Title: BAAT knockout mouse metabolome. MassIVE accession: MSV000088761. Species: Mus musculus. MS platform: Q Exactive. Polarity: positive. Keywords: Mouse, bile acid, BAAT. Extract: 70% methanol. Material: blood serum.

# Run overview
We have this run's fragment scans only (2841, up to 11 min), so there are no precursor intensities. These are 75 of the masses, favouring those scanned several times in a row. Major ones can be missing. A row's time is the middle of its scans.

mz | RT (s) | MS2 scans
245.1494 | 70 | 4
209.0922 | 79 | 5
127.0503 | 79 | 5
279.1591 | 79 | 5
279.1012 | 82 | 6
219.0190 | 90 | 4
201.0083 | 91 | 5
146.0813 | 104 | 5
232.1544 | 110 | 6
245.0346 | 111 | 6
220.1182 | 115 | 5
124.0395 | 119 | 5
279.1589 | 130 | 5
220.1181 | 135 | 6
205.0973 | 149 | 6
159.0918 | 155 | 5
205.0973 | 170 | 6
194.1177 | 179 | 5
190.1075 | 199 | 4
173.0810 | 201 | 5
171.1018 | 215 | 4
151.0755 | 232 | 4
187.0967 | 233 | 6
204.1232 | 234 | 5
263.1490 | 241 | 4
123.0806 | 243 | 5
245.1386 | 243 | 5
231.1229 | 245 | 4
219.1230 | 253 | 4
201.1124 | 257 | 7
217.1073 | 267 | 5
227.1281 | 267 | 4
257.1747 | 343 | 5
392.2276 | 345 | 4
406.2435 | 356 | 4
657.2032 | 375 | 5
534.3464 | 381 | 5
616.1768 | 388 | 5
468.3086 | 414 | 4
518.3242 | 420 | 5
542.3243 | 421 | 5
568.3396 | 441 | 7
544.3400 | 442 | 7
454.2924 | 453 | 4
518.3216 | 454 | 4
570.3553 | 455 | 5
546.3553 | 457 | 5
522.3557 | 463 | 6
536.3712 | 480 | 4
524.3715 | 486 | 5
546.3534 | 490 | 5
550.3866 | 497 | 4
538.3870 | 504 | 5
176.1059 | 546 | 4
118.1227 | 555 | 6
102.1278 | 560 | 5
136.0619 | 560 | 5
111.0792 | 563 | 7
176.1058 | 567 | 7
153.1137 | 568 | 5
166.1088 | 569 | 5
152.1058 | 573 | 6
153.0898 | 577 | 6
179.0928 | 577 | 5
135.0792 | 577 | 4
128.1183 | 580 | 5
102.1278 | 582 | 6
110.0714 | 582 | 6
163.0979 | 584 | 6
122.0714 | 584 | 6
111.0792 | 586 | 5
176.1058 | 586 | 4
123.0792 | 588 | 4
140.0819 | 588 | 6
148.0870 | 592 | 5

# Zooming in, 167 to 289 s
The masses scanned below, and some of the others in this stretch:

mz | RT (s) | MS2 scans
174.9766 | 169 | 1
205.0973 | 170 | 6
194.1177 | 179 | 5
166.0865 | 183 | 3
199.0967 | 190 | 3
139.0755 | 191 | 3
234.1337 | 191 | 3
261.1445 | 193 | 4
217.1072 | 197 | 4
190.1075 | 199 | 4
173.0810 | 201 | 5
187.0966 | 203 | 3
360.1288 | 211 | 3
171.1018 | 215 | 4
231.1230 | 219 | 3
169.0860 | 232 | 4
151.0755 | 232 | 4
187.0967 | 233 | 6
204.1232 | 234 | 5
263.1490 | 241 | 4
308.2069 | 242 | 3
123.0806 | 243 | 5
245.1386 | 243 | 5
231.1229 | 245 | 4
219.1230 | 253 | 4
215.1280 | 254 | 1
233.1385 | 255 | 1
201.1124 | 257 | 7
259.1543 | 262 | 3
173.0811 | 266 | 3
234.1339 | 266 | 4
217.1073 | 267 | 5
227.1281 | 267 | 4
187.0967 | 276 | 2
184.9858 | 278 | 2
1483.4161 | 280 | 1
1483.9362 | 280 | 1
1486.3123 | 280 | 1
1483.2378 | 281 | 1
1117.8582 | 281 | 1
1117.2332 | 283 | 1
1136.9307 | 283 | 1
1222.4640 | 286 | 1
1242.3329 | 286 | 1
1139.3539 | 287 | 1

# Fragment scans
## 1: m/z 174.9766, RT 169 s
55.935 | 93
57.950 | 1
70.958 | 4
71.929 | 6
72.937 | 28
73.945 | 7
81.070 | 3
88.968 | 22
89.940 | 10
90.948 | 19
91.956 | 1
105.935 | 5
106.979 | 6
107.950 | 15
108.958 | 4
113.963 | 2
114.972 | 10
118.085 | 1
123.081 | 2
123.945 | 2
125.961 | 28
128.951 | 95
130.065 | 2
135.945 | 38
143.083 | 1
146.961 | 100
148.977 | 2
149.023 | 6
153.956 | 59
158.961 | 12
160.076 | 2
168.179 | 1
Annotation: Likely inorganic or metal-containing ion. Estimated probability 0.80.

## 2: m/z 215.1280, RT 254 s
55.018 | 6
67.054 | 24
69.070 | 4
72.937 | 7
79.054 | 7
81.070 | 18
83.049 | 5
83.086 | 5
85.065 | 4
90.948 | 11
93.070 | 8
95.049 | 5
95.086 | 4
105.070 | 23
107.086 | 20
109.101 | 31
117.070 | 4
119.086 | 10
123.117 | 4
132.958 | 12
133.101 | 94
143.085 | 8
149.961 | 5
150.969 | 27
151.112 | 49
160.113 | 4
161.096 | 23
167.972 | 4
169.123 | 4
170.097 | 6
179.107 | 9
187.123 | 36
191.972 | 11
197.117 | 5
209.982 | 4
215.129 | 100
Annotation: The ion is C11H19O4+. Estimated probability 1.00.
Assigned peaks:
55.018 C3H3O+
67.054 C5H7+
69.070 C5H9+
79.054 C6H7+
81.070 C6H9+
83.049 C5H7O+
83.086 C6H11+
85.065 C5H9O+
93.070 C7H9+
95.049 C6H7O+
95.086 C7H11+
105.070 C8H9+
107.086 C8H11+
109.101 C8H13+
117.070 C9H9+
119.086 C9H11+
123.117 C9H15+ (C2H4O4 lost)
133.101 C10H13+
143.085 C11H11+
151.112 C10H15O+ (CH2O2 + H2O lost)
161.096 C11H13O+ (3 H2O lost)
179.107 C11H15O2+ (2 H2O lost)
197.117 C11H17O3+ (H2O lost)
215.129 C11H19O4+ (precursor)

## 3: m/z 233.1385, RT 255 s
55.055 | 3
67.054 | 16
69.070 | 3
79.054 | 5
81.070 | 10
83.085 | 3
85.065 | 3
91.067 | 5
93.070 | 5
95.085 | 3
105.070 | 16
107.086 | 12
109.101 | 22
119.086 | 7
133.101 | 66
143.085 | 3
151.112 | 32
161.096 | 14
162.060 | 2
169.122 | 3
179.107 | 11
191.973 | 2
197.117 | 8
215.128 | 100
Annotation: Likely formula C11H20O5 ([M+H]+, ion C11H21O5+). Estimated probability 0.98.
Assigned peaks:
67.054 C5H7+
79.054 C6H7+
81.070 C6H9+
93.070 C7H9+
105.070 C8H9+
107.086 C8H11+
109.101 C8H13+
119.086 C9H11+
133.101 C10H13+
151.112 C10H15O+
161.096 C11H13O+
179.107 C11H15O2+ (3 H2O lost)
197.117 C11H17O3+ (2 H2O lost)
215.128 C11H19O4+ (H2O lost)
Candidates for C11H20O5 [M+H]+, with the chance of each:
45% 3-hydroxyundecanedioic acid, O=C(O)CCCCCCCC(O)CC(=O)O
55% none of these

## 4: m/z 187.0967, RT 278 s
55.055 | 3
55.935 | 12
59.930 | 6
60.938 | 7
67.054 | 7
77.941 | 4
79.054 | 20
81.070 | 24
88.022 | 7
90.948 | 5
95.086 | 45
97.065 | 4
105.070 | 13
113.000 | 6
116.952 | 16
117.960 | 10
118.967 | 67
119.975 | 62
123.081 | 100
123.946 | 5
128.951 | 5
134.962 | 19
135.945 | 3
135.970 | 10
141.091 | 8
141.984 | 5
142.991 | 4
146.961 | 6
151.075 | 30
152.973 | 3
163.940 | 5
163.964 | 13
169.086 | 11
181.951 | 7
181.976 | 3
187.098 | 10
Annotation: Likely formula C9H14O4 ([M+H]+, ion C9H15O4+). Estimated probability 0.79.
Assigned peaks:
67.054 C5H7+
79.054 C6H7+
81.070 C6H9+
95.086 C7H11+ (C2H4O4 lost)
105.070 C8H9+
123.081 C8H11O+ (CH2O2 + H2O lost)
141.091 C8H13O2+ (CH2O2 lost)
151.075 C9H11O2+ (2 H2O lost)
169.086 C9H13O3+ (H2O lost)
187.098 C9H15O4+ (precursor)

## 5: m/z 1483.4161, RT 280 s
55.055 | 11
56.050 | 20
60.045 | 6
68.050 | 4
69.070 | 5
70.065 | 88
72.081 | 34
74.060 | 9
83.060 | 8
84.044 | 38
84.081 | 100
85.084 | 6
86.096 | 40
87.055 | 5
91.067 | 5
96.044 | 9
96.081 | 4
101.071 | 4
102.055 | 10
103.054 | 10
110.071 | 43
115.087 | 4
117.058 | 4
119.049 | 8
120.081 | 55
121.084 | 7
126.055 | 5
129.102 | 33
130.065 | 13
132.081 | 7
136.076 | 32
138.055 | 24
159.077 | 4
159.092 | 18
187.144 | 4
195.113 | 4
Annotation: Fragments with one fitting formula: 159.092 C10H11N2+, 138.055 C7H8NO2+, 136.076 C8H10NO+, 132.081 C9H10N+, 130.065 C9H8N+, 129.102 C6H13N2O+, 120.081 C8H10N+, 110.071 C5H8N3+, 103.054 C8H7+, 102.055 C4H8NO2+, 96.044 C5H6NO+, 86.096 C5H12N+, 84.081 C5H10N+, 84.044 C4H6NO+, 83.060 C4H7N2+, 74.060 C3H8NO+, 72.081 C4H10N+, 70.065 C4H8N+, 69.070 C5H9+, 60.045 C2H6NO+, 56.050 C3H6N+, 55.055 C4H7+.

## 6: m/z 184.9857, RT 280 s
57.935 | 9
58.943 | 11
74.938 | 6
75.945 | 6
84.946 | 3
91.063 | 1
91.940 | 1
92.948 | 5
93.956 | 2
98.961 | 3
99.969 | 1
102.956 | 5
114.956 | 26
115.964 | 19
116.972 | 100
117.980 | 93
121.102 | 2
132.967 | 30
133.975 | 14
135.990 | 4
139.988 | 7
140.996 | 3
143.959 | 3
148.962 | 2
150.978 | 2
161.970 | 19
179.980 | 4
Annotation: Likely inorganic or metal-containing ion. Estimated probability 0.80.

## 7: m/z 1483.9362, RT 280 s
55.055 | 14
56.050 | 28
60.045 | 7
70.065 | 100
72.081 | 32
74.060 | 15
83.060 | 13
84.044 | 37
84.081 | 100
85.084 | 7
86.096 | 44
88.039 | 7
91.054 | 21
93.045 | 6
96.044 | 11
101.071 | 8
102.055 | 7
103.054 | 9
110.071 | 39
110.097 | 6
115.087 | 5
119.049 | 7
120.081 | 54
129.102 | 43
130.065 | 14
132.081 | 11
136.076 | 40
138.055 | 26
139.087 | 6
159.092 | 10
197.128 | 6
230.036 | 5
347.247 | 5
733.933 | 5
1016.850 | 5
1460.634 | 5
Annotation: Fragments with one fitting formula: 159.092 C10H11N2+, 139.087 C7H11N2O+, 138.055 C7H8NO2+, 136.076 C8H10NO+, 132.081 C9H10N+, 130.065 C9H8N+, 129.102 C6H13N2O+, 120.081 C8H10N+, 110.097 C7H12N+, 110.071 C5H8N3+, 103.054 C8H7+, 102.055 C4H8NO2+, 101.071 C4H9N2O+, 96.044 C5H6NO+, 93.045 C5H5N2+, 91.054 C7H7+, 88.039 C3H6NO2+, 86.096 C5H12N+, 84.081 C5H10N+, 84.044 C4H6NO+, 83.060 C4H7N2+, 74.060 C3H8NO+, 72.081 C4H10N+, 70.065 C4H8N+, 60.045 C2H6NO+, 56.050 C3H6N+, 55.055 C4H7+.

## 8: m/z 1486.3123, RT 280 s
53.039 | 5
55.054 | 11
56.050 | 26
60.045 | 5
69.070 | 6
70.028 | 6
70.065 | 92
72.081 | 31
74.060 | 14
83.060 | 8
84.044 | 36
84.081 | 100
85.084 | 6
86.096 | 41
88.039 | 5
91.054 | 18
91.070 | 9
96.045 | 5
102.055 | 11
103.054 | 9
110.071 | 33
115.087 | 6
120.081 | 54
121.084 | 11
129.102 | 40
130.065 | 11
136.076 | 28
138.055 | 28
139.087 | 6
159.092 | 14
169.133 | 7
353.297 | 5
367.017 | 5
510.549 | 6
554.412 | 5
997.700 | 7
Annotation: Fragments with one fitting formula: 159.092 C10H11N2+, 139.087 C7H11N2O+, 138.055 C7H8NO2+, 136.076 C8H10NO+, 130.065 C9H8N+, 129.102 C6H13N2O+, 120.081 C8H10N+, 115.087 C5H11N2O+, 110.071 C5H8N3+, 103.054 C8H7+, 102.055 C4H8NO2+, 96.045 C5H6NO+, 91.054 C7H7+, 88.039 C3H6NO2+, 86.096 C5H12N+, 84.081 C5H10N+, 84.044 C4H6NO+, 83.060 C4H7N2+, 74.060 C3H8NO+, 72.081 C4H10N+, 70.065 C4H8N+, 70.028 C3H4NO+, 69.070 C5H9+, 56.050 C3H6N+, 55.054 C4H7+, 53.039 C4H5+.

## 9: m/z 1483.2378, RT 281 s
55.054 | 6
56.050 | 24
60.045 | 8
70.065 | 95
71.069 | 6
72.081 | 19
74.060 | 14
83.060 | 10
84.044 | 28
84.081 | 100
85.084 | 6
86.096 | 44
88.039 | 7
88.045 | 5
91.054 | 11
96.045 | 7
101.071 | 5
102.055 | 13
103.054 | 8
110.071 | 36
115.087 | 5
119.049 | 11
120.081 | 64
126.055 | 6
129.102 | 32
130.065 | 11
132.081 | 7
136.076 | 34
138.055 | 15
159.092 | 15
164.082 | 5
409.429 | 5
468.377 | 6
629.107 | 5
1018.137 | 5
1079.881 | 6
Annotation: Fragments with one fitting formula: 159.092 C10H11N2+, 138.055 C7H8NO2+, 136.076 C8H10NO+, 132.081 C9H10N+, 130.065 C9H8N+, 129.102 C6H13N2O+, 126.055 C6H8NO2+, 120.081 C8H10N+, 115.087 C5H11N2O+, 110.071 C5H8N3+, 103.054 C8H7+, 102.055 C4H8NO2+, 101.071 C4H9N2O+, 96.045 C5H6NO+, 91.054 C7H7+, 88.039 C3H6NO2+, 86.096 C5H12N+, 84.081 C5H10N+, 84.044 C4H6NO+, 83.060 C4H7N2+, 74.060 C3H8NO+, 72.081 C4H10N+, 70.065 C4H8N+, 60.045 C2H6NO+, 56.050 C3H6N+, 55.054 C4H7+.

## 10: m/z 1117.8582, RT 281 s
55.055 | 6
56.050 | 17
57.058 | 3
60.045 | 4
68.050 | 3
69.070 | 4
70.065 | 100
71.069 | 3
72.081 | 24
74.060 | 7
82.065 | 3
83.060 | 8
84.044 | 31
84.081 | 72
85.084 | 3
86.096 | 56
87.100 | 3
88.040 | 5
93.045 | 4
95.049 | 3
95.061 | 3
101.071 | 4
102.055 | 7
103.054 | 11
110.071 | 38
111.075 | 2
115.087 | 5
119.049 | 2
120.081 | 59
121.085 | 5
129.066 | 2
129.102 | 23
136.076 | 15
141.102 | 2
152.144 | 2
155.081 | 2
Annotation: Fragments with one fitting formula: 136.076 C8H10NO+, 129.102 C6H13N2O+, 120.081 C8H10N+, 115.087 C5H11N2O+, 110.071 C5H8N3+, 103.054 C8H7+, 102.055 C4H8NO2+, 88.040 C3H6NO2+, 86.096 C5H12N+, 84.081 C5H10N+, 84.044 C4H6NO+, 83.060 C4H7N2+, 74.060 C3H8NO+, 72.081 C4H10N+, 70.065 C4H8N+, 56.050 C3H6N+, 55.055 C4H7+.

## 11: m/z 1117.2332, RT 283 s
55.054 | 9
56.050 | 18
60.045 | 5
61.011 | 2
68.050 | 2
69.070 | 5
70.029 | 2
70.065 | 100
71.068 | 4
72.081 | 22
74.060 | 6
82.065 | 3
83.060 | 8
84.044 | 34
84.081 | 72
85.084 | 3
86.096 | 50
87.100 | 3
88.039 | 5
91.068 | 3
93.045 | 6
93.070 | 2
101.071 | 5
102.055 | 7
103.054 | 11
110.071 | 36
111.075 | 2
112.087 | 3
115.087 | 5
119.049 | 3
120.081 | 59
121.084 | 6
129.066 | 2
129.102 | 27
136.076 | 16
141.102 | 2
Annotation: Fragments with one fitting formula: 136.076 C8H10NO+, 129.102 C6H13N2O+, 120.081 C8H10N+, 110.071 C5H8N3+, 103.054 C8H7+, 102.055 C4H8NO2+, 101.071 C4H9N2O+, 93.045 C5H5N2+, 88.039 C3H6NO2+, 86.096 C5H12N+, 84.081 C5H10N+, 84.044 C4H6NO+, 83.060 C4H7N2+, 74.060 C3H8NO+, 72.081 C4H10N+, 70.065 C4H8N+, 56.050 C3H6N+, 55.054 C4H7+.

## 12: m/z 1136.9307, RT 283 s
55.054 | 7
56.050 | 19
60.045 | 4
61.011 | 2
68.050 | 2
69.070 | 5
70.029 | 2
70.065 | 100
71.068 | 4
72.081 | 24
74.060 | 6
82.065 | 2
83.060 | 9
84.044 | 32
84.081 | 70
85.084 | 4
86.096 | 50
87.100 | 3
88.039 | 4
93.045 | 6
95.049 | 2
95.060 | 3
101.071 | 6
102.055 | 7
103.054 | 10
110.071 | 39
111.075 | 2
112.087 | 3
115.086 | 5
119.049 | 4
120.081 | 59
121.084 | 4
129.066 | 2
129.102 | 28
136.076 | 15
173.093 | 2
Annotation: Fragments with one fitting formula: 136.076 C8H10NO+, 129.102 C6H13N2O+, 120.081 C8H10N+, 110.071 C5H8N3+, 103.054 C8H7+, 102.055 C4H8NO2+, 101.071 C4H9N2O+, 93.045 C5H5N2+, 86.096 C5H12N+, 84.081 C5H10N+, 84.044 C4H6NO+, 83.060 C4H7N2+, 74.060 C3H8NO+, 72.081 C4H10N+, 70.065 C4H8N+, 56.050 C3H6N+, 55.054 C4H7+.

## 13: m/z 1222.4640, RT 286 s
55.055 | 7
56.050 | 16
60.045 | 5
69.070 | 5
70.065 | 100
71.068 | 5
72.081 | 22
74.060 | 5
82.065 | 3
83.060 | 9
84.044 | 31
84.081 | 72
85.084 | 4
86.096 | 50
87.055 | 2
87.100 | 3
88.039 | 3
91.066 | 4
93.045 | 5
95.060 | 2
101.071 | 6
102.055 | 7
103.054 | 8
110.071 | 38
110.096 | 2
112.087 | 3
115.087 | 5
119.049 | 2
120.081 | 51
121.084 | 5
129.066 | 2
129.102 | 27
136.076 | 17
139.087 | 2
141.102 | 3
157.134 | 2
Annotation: Fragments with one fitting formula: 136.076 C8H10NO+, 129.102 C6H13N2O+, 120.081 C8H10N+, 110.071 C5H8N3+, 103.054 C8H7+, 102.055 C4H8NO2+, 101.071 C4H9N2O+, 93.045 C5H5N2+, 86.096 C5H12N+, 84.081 C5H10N+, 84.044 C4H6NO+, 83.060 C4H7N2+, 74.060 C3H8NO+, 72.081 C4H10N+, 70.065 C4H8N+, 69.070 C5H9+, 56.050 C3H6N+, 55.055 C4H7+.

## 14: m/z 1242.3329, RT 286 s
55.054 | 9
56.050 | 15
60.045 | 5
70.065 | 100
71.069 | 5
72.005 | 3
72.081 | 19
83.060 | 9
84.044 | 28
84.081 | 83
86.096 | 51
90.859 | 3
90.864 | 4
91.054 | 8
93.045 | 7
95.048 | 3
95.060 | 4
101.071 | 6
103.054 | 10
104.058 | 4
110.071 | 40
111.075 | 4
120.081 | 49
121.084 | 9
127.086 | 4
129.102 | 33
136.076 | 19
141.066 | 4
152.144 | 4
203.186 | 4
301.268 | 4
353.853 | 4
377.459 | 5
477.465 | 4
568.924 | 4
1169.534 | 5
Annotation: Fragments with one fitting formula: 136.076 C8H10NO+, 129.102 C6H13N2O+, 120.081 C8H10N+, 110.071 C5H8N3+, 103.054 C8H7+, 101.071 C4H9N2O+, 93.045 C5H5N2+, 91.054 C7H7+, 86.096 C5H12N+, 84.081 C5H10N+, 84.044 C4H6NO+, 83.060 C4H7N2+, 72.081 C4H10N+, 70.065 C4H8N+, 56.050 C3H6N+, 55.054 C4H7+.

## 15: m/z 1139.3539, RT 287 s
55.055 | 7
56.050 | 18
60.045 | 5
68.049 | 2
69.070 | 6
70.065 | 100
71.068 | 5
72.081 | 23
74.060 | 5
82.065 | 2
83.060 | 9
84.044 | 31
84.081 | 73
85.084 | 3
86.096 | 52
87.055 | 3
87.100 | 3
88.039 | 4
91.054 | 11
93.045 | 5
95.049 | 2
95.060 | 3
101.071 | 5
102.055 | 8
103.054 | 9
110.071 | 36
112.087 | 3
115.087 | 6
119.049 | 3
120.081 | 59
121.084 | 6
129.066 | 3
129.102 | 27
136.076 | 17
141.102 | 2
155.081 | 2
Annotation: Fragments with one fitting formula: 136.076 C8H10NO+, 129.102 C6H13N2O+, 120.081 C8H10N+, 115.087 C5H11N2O+, 110.071 C5H8N3+, 103.054 C8H7+, 102.055 C4H8NO2+, 93.045 C5H5N2+, 91.054 C7H7+, 86.096 C5H12N+, 84.081 C5H10N+, 84.044 C4H6NO+, 83.060 C4H7N2+, 74.060 C3H8NO+, 72.081 C4H10N+, 70.065 C4H8N+, 69.070 C5H9+, 60.045 C2H6NO+, 56.050 C3H6N+, 55.055 C4H7+.

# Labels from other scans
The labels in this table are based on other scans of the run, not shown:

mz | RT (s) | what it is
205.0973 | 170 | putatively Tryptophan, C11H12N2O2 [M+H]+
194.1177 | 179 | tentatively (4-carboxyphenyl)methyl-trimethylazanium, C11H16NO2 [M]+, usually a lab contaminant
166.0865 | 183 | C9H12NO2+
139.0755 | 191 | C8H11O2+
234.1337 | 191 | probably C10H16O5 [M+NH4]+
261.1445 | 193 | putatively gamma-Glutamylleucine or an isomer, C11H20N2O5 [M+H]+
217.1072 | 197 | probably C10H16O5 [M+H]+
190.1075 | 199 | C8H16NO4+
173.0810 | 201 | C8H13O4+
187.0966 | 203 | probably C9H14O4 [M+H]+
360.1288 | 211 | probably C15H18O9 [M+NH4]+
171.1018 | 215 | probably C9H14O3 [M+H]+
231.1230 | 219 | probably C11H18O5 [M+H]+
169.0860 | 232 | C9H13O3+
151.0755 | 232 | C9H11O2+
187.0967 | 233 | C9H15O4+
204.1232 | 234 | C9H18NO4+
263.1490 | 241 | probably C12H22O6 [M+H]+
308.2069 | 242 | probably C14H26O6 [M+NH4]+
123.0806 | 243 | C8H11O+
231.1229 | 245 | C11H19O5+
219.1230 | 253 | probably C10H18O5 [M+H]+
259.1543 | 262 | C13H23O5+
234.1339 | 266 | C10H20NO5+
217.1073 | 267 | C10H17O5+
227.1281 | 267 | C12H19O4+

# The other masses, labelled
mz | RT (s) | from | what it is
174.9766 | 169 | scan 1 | probably an inorganic or metal-containing ion
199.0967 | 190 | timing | probably [M+H-H2O]+ of the molecule that gives 234.1337 (C10H16O5)
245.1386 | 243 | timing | probably [M+H-H2O]+ of the molecule that gives 263.1490 (C12H22O6)
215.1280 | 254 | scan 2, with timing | probably [M+H-H2O]+ of the molecule that gives 233.1385 (C11H20O5)
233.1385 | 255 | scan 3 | probably C11H20O5 [M+H]+
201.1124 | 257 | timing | probably [M+H-H2O]+ of the molecule that gives 219.1230 (C10H18O5)
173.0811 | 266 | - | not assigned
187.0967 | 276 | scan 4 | probably C9H14O4 [M+H]+
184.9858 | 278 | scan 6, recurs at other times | probably an inorganic or metal-containing ion (perhaps background, or a peak's tail)
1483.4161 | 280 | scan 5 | not assigned
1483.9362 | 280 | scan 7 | not assigned
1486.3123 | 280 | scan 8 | not assigned
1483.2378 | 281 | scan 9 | not assigned
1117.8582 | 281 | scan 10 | not assigned
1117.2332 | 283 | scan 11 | not assigned
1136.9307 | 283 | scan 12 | not assigned
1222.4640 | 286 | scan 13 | not assigned
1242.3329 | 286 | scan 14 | not assigned
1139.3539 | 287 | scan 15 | not assigned

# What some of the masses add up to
- At 191 s, 2 masses probably come from one molecule, C10H16O5: 234.1337 [M+NH4]+ and 199.0967 [M+H-H2O]+.
- At 241 s, 2 masses probably come from one molecule, C12H22O6: 263.1490 [M+H]+ and 245.1386 [M+H-H2O]+.
- At 253 s, 2 masses probably come from one molecule, C10H18O5: 219.1230 [M+H]+ and 201.1124 [M+H-H2O]+.
- At 255 s, 2 masses probably come from one molecule, C11H20O5: 233.1385 [M+H]+ and 215.1280 [M+H-H2O]+.